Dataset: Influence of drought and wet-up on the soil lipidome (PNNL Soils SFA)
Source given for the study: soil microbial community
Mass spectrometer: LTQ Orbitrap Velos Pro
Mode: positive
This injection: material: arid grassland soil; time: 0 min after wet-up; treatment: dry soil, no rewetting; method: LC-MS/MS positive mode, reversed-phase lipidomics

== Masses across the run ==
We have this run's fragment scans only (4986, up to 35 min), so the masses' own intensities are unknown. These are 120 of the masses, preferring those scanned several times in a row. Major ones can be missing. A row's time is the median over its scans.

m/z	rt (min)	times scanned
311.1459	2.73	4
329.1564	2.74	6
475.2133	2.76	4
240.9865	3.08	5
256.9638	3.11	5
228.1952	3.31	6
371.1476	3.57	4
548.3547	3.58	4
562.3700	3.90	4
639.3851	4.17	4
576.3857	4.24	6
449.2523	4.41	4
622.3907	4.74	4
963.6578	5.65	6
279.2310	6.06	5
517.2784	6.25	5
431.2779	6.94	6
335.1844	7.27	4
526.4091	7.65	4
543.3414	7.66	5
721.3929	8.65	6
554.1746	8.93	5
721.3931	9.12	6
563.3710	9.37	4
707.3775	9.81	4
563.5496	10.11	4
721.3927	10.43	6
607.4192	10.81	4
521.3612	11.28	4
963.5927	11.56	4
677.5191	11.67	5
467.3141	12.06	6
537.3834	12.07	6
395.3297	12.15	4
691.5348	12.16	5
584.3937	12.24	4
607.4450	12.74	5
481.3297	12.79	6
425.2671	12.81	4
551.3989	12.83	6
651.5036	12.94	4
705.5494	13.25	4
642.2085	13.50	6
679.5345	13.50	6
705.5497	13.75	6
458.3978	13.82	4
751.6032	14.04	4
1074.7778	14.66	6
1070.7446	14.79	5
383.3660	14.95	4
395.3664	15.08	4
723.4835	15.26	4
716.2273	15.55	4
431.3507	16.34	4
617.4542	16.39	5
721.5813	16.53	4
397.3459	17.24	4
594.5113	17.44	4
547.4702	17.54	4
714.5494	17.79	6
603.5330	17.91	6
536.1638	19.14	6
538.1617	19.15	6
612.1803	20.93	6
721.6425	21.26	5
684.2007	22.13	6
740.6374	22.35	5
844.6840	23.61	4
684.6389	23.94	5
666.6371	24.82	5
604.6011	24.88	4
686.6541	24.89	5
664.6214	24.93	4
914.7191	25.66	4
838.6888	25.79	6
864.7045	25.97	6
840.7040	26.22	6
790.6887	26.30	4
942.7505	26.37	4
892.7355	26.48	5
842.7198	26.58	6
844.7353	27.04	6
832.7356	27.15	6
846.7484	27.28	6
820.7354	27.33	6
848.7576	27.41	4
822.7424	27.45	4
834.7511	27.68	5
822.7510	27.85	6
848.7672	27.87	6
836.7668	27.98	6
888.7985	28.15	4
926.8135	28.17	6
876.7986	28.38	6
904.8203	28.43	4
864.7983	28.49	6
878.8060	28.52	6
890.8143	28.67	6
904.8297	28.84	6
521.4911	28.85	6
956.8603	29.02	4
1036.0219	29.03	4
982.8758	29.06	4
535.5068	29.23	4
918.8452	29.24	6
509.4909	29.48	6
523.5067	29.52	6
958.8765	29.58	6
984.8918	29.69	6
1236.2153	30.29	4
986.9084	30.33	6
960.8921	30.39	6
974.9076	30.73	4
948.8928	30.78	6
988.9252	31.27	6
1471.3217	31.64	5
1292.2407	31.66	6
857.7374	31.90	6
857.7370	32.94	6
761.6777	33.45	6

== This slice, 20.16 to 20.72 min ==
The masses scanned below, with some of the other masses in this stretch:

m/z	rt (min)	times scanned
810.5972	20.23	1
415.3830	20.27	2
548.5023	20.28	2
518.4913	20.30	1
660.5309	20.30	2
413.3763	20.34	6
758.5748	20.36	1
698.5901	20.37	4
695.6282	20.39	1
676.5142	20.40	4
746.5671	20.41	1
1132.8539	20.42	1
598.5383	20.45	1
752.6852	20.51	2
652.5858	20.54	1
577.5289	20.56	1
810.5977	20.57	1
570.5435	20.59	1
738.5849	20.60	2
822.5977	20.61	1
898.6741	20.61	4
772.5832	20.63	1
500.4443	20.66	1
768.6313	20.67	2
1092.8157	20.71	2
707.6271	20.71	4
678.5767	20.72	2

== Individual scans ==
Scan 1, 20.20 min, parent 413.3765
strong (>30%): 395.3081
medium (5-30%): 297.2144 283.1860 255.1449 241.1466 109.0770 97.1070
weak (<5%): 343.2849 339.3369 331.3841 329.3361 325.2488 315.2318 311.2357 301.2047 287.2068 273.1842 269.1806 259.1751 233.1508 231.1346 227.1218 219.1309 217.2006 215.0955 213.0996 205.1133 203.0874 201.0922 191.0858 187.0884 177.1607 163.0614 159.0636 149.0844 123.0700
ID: Best ion formula, uncertain: C29H49O+. This scan alone may not settle the call. Some main peaks are unassigned, so the spectrum may be mixed.

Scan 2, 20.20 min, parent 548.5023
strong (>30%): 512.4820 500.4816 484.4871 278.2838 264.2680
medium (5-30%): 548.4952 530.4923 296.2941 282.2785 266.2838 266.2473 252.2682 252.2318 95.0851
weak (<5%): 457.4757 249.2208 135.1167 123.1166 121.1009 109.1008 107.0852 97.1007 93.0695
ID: Level 3: Cer 35:3;O2 | C35H65NO3 | [M+H]+.
Peak formulas, by exact mass:
- m/z 530.4923 C35H64NO2+ (H2O lost)
- m/z 512.4820 C35H62NO+ (2 H2O lost)
- m/z 500.4816 C34H62NO+ (CH4O2 lost)
- m/z 484.4871 C34H62N+ (CH2O2 + H2O lost)
- m/z 296.2941 C19H38NO+
- m/z 282.2785 C18H36NO+
- m/z 278.2838 C19H36N+
- m/z 266.2838 C18H36N+
- m/z 266.2473 C17H32NO+
- m/z 264.2680 C18H34N+
- m/z 252.2682 C17H34N+
- m/z 252.2318 C16H30NO+
- m/z 121.1009 C9H13+
- m/z 109.1008 C8H13+
- m/z 95.0851 C7H11+

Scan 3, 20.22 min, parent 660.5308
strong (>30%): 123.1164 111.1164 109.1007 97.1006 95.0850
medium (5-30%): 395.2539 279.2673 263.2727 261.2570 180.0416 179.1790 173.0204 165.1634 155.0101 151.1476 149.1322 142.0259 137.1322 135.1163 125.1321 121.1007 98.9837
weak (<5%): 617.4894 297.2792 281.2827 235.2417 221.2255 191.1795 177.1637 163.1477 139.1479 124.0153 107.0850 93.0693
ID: Best ion formula, uncertain: C37H75NO6P+. Likely class: Glycerophospholipids.
Peak formulas, by exact mass:
- m/z 617.4894 C35H70O6P+ (C2H5N lost)
- m/z 395.2539 C19H40O6P+
- m/z 279.2673 C19H35O+
- m/z 263.2727 C19H35+
- m/z 261.2570 C19H33+
- m/z 180.0416 C5H11NO4P+
- m/z 179.1790 C13H23+
- m/z 177.1637 C13H21+
- m/z 173.0204 C3H10O6P+
- m/z 165.1634 C12H21+
- m/z 163.1477 C12H19+
- m/z 155.0101 C3H8O5P+
- m/z 151.1476 C11H19+
- m/z 149.1322 C11H17+
- m/z 142.0259 C2H9NO4P+
- m/z 139.1479 C10H19+
- m/z 137.1322 C10H17+
- m/z 135.1163 C10H15+
- m/z 125.1321 C9H17+
- m/z 123.1164 C9H15+
- m/z 121.1007 C9H13+
- m/z 111.1164 C8H15+
- m/z 109.1007 C8H13+
- m/z 98.9837 H4O4P+
- m/z 97.1006 C7H13+
- m/z 95.0850 C7H11+

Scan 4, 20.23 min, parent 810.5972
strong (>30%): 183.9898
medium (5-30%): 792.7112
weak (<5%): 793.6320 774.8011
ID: Best ion formula, uncertain: C46H85NO8P+. Some main peaks are unassigned, so the spectrum may be mixed.

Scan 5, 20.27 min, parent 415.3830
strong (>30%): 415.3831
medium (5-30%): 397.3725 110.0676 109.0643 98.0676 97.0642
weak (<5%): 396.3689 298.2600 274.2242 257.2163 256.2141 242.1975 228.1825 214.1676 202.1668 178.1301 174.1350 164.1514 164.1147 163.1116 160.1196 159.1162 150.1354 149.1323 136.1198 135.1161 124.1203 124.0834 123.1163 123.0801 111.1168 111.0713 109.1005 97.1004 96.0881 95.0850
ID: Mass differences fit H2O to 397.3725. Low-mass fragments fit 163.1116 C11H15O+, 159.1162 C12H15+, 149.1323 C11H17+, 135.1161 C10H15+, 123.0801 C8H11O+, 109.1005 C8H13+, 109.0643 C7H9O+, 95.0850 C7H11+.

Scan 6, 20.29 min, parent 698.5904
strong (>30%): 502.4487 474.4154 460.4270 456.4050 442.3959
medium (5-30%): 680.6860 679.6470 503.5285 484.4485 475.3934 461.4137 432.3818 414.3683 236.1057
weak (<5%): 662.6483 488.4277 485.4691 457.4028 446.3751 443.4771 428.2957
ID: Likely formula C41H79NO7 ([M+H]+, ion C41H80NO7+). Likely class: Glycerolipids. This scan alone may not settle the call.
Peak formulas, by exact mass:
- m/z 488.4277 C28H58NO5+
- m/z 474.4154 C27H56NO5+
- m/z 460.4270 C31H56O2+•
- m/z 456.4050 C27H54NO4+

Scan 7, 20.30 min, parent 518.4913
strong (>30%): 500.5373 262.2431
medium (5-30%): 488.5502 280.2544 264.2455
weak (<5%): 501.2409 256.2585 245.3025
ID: Best ion formula, uncertain: C34H64NO2+. This scan alone may not settle the call. Some main peaks are unassigned, so the spectrum may be mixed.

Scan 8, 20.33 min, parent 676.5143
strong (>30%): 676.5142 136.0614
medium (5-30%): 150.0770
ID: Likely inorganic or metal-containing ion. This scan alone may not settle the call.

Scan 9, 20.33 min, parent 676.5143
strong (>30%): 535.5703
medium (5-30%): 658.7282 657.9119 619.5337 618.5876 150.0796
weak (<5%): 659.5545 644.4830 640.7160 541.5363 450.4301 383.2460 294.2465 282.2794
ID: Likely inorganic or metal-containing ion. This scan alone may not settle the call.

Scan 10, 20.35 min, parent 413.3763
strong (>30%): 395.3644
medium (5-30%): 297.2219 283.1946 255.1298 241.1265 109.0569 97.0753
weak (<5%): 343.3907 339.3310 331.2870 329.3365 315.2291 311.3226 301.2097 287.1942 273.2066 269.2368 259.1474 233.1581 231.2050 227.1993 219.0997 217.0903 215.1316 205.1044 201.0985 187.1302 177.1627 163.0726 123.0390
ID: Likely formula C29H48O ([M+H]+, ion C29H49O+).
Peak formulas, by exact mass:
- m/z 395.3644 C29H47+ (H2O lost)
Structure candidates for C29H48O [M+H]+, most likely first:
- 4,4-dimethyl-8,14-cholestadien-3beta-ol, CC(C)CCCC(C)C1CC=C2C3=C(CCC21C)C1(C)CCC(O)C(C)(C)C1CC3, p=22%
- 4,4-dimethyl-5alpha-cholesta-8,24-dien-3beta-ol, CC(C)=CCCC(C)C1CCC2C3=C(CCC21C)C1(C)CCC(O)C(C)(C)C1CC3, p=6%
- not listed, p=72%

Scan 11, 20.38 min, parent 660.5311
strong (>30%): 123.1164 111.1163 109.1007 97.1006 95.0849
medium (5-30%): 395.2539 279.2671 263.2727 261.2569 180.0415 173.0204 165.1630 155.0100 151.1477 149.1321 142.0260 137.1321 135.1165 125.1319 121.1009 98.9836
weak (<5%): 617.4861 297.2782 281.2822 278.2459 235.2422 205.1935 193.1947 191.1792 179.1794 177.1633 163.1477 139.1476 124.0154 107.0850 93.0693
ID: Best ion formula, uncertain: C37H75NO6P+.
Peak formulas, by exact mass:
- m/z 617.4861 C35H70O6P+ (C2H5N lost)
- m/z 395.2539 C19H40O6P+
- m/z 279.2671 C19H35O+
- m/z 263.2727 C19H35+
- m/z 261.2569 C19H33+
- m/z 180.0415 C5H11NO4P+
- m/z 173.0204 C3H10O6P+
- m/z 165.1630 C12H21+
- m/z 163.1477 C12H19+
- m/z 155.0100 C3H8O5P+
- m/z 151.1477 C11H19+
- m/z 149.1321 C11H17+
- m/z 142.0260 C2H9NO4P+
- m/z 139.1476 C10H19+
- m/z 137.1321 C10H17+
- m/z 135.1165 C10H15+
- m/z 125.1319 C9H17+
- m/z 123.1164 C9H15+
- m/z 121.1009 C9H13+
- m/z 111.1163 C8H15+
- m/z 109.1007 C8H13+
- m/z 98.9836 H4O4P+
- m/z 97.1006 C7H13+
- m/z 95.0849 C7H11+

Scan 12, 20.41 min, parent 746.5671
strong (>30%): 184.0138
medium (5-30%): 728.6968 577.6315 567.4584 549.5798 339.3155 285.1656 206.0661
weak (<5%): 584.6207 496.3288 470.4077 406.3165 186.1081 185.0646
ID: Best ion formula, uncertain: C41H81NO8P+. This scan alone may not settle the call.

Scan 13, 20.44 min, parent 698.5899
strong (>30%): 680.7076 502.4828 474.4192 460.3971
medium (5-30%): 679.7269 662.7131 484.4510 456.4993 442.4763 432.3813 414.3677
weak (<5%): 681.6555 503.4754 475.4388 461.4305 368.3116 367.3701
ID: The ion is C41H80NO7+. This scan alone may not settle the call.

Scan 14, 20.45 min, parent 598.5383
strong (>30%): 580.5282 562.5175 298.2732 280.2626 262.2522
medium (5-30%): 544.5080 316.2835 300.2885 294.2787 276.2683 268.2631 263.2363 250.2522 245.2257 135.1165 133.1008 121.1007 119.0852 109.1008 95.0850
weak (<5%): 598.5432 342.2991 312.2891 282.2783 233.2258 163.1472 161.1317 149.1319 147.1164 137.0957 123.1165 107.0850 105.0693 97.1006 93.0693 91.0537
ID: Tentatively the lipid Cer 36:1;O4 (C36H71NO5, [M+H]+).
Peak formulas, by exact mass:
- m/z 598.5432 C36H72NO5+ (precursor)
- m/z 580.5282 C36H70NO4+ (H2O lost)
- m/z 562.5175 C36H68NO3+ (2 H2O lost)
- m/z 544.5080 C36H66NO2+ (3 H2O lost)
- m/z 316.2835 C18H38NO3+
- m/z 300.2885 C18H38NO2+
- m/z 298.2732 C18H36NO2+
- m/z 294.2787 C19H36NO+
- m/z 280.2626 C18H34NO+
- m/z 276.2683 C19H34N+
- m/z 268.2631 C17H34NO+
- m/z 263.2363 C18H31O+
- m/z 262.2522 C18H32N+
- m/z 250.2522 C17H32N+
- m/z 245.2257 C18H29+
- m/z 147.1164 C11H15+
- m/z 135.1165 C10H15+
- m/z 133.1008 C10H13+
- m/z 123.1165 C9H15+
- m/z 121.1007 C9H13+
- m/z 119.0852 C9H11+
- m/z 109.1008 C8H13+
- m/z 97.1006 C7H13+
- m/z 95.0850 C7H11+

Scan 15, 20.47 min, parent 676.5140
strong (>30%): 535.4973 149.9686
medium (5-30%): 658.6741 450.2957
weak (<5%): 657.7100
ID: Likely inorganic or metal-containing ion. This scan alone may not settle the call.

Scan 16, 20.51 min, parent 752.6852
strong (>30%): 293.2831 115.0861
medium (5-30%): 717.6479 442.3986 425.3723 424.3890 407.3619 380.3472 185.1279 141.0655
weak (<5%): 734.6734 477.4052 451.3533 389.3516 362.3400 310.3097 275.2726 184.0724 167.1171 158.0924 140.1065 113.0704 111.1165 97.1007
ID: Ranked ion formulas (unconfirmed): C45H90N3O5+ 0.11. Low-mass fragments fit 141.0655 C6H9N2O2+, 115.0861 C5H11N2O+.

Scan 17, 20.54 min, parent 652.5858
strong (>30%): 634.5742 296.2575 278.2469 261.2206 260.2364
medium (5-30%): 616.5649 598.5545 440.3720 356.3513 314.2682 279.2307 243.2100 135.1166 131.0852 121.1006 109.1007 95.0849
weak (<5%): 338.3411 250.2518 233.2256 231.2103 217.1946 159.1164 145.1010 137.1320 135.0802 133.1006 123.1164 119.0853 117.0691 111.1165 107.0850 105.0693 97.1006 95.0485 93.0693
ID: Likely formula C40H77NO5 ([M+H]+, ion C40H78NO5+).
Peak formulas, by exact mass:
- m/z 634.5742 C40H76NO4+ (H2O lost)
- m/z 616.5649 C40H74NO3+ (2 H2O lost)
- m/z 598.5545 C40H72NO2+ (3 H2O lost)
- m/z 440.3720 C26H50NO4+
- m/z 356.3513 C22H46NO2+
- m/z 338.3411 C22H44NO+
- m/z 314.2682 C18H36NO3+
- m/z 296.2575 C18H34NO2+
- m/z 279.2307 C18H31O2+
- m/z 278.2469 C18H32NO+
- m/z 261.2206 C18H29O+
- m/z 260.2364 C18H30N+
- m/z 243.2100 C18H27+
- m/z 145.1010 C11H13+
- m/z 135.1166 C10H15+
- m/z 131.0852 C10H11+
- m/z 121.1006 C9H13+
- m/z 109.1007 C8H13+
- m/z 107.0850 C8H11+
- m/z 97.1006 C7H13+
- m/z 95.0849 C7H11+

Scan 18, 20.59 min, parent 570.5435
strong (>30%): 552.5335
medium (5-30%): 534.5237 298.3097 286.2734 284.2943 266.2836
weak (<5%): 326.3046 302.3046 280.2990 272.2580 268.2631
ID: Likely formula C35H71NO4 ([M+H]+, ion C35H72NO4+).
Peak formulas, by exact mass:
- m/z 552.5335 C35H70NO3+ (H2O lost)
- m/z 534.5237 C35H68NO2+ (2 H2O lost)
- m/z 298.3097 C19H40NO+
- m/z 286.2734 C17H36NO2+
- m/z 284.2943 C18H38NO+
- m/z 280.2990 C19H38N+
- m/z 268.2631 C17H34NO+
- m/z 266.2836 C18H36N+

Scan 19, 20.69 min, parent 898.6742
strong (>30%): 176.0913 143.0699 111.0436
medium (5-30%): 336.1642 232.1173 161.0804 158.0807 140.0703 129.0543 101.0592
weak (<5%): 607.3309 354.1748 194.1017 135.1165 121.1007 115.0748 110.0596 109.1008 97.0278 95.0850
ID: Low-mass fragments fit 158.0807 C7H12NO3+, 143.0699 C7H11O3+, 140.0703 C7H10NO2+, 129.0543 C6H9O3+, 111.0436 C6H7O2+.

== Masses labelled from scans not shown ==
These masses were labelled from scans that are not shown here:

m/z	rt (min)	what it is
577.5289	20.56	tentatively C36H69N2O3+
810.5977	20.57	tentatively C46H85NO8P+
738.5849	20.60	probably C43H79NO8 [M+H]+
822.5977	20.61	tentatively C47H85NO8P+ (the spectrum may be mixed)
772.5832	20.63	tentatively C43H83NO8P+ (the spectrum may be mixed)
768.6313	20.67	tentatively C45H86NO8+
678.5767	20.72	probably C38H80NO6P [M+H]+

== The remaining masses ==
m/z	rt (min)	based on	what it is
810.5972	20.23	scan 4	tentatively C46H85NO8P+ (the spectrum may be mixed)
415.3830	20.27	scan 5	unlabelled
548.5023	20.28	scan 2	Cer 35:3;O2, C35H65NO3 [M+H]+
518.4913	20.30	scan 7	tentatively C34H64NO2+ (the spectrum may be mixed)
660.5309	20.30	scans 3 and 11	tentatively C37H75NO6P+
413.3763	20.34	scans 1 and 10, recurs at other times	probably C29H48O [M+H]+ (perhaps background, or a peak's tail)
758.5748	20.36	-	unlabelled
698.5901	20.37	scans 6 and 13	probably C41H79NO7 [M+H]+
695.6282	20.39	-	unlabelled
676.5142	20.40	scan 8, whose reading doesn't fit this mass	unlabelled
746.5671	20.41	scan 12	tentatively C41H81NO8P+
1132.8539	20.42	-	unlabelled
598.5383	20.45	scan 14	tentatively Cer 36:1;O4, C36H71NO5 [M+H]+
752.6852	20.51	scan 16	unlabelled
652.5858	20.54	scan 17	probably C40H77NO5 [M+H]+
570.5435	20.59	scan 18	probably C35H71NO4 [M+H]+
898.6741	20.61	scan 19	unlabelled
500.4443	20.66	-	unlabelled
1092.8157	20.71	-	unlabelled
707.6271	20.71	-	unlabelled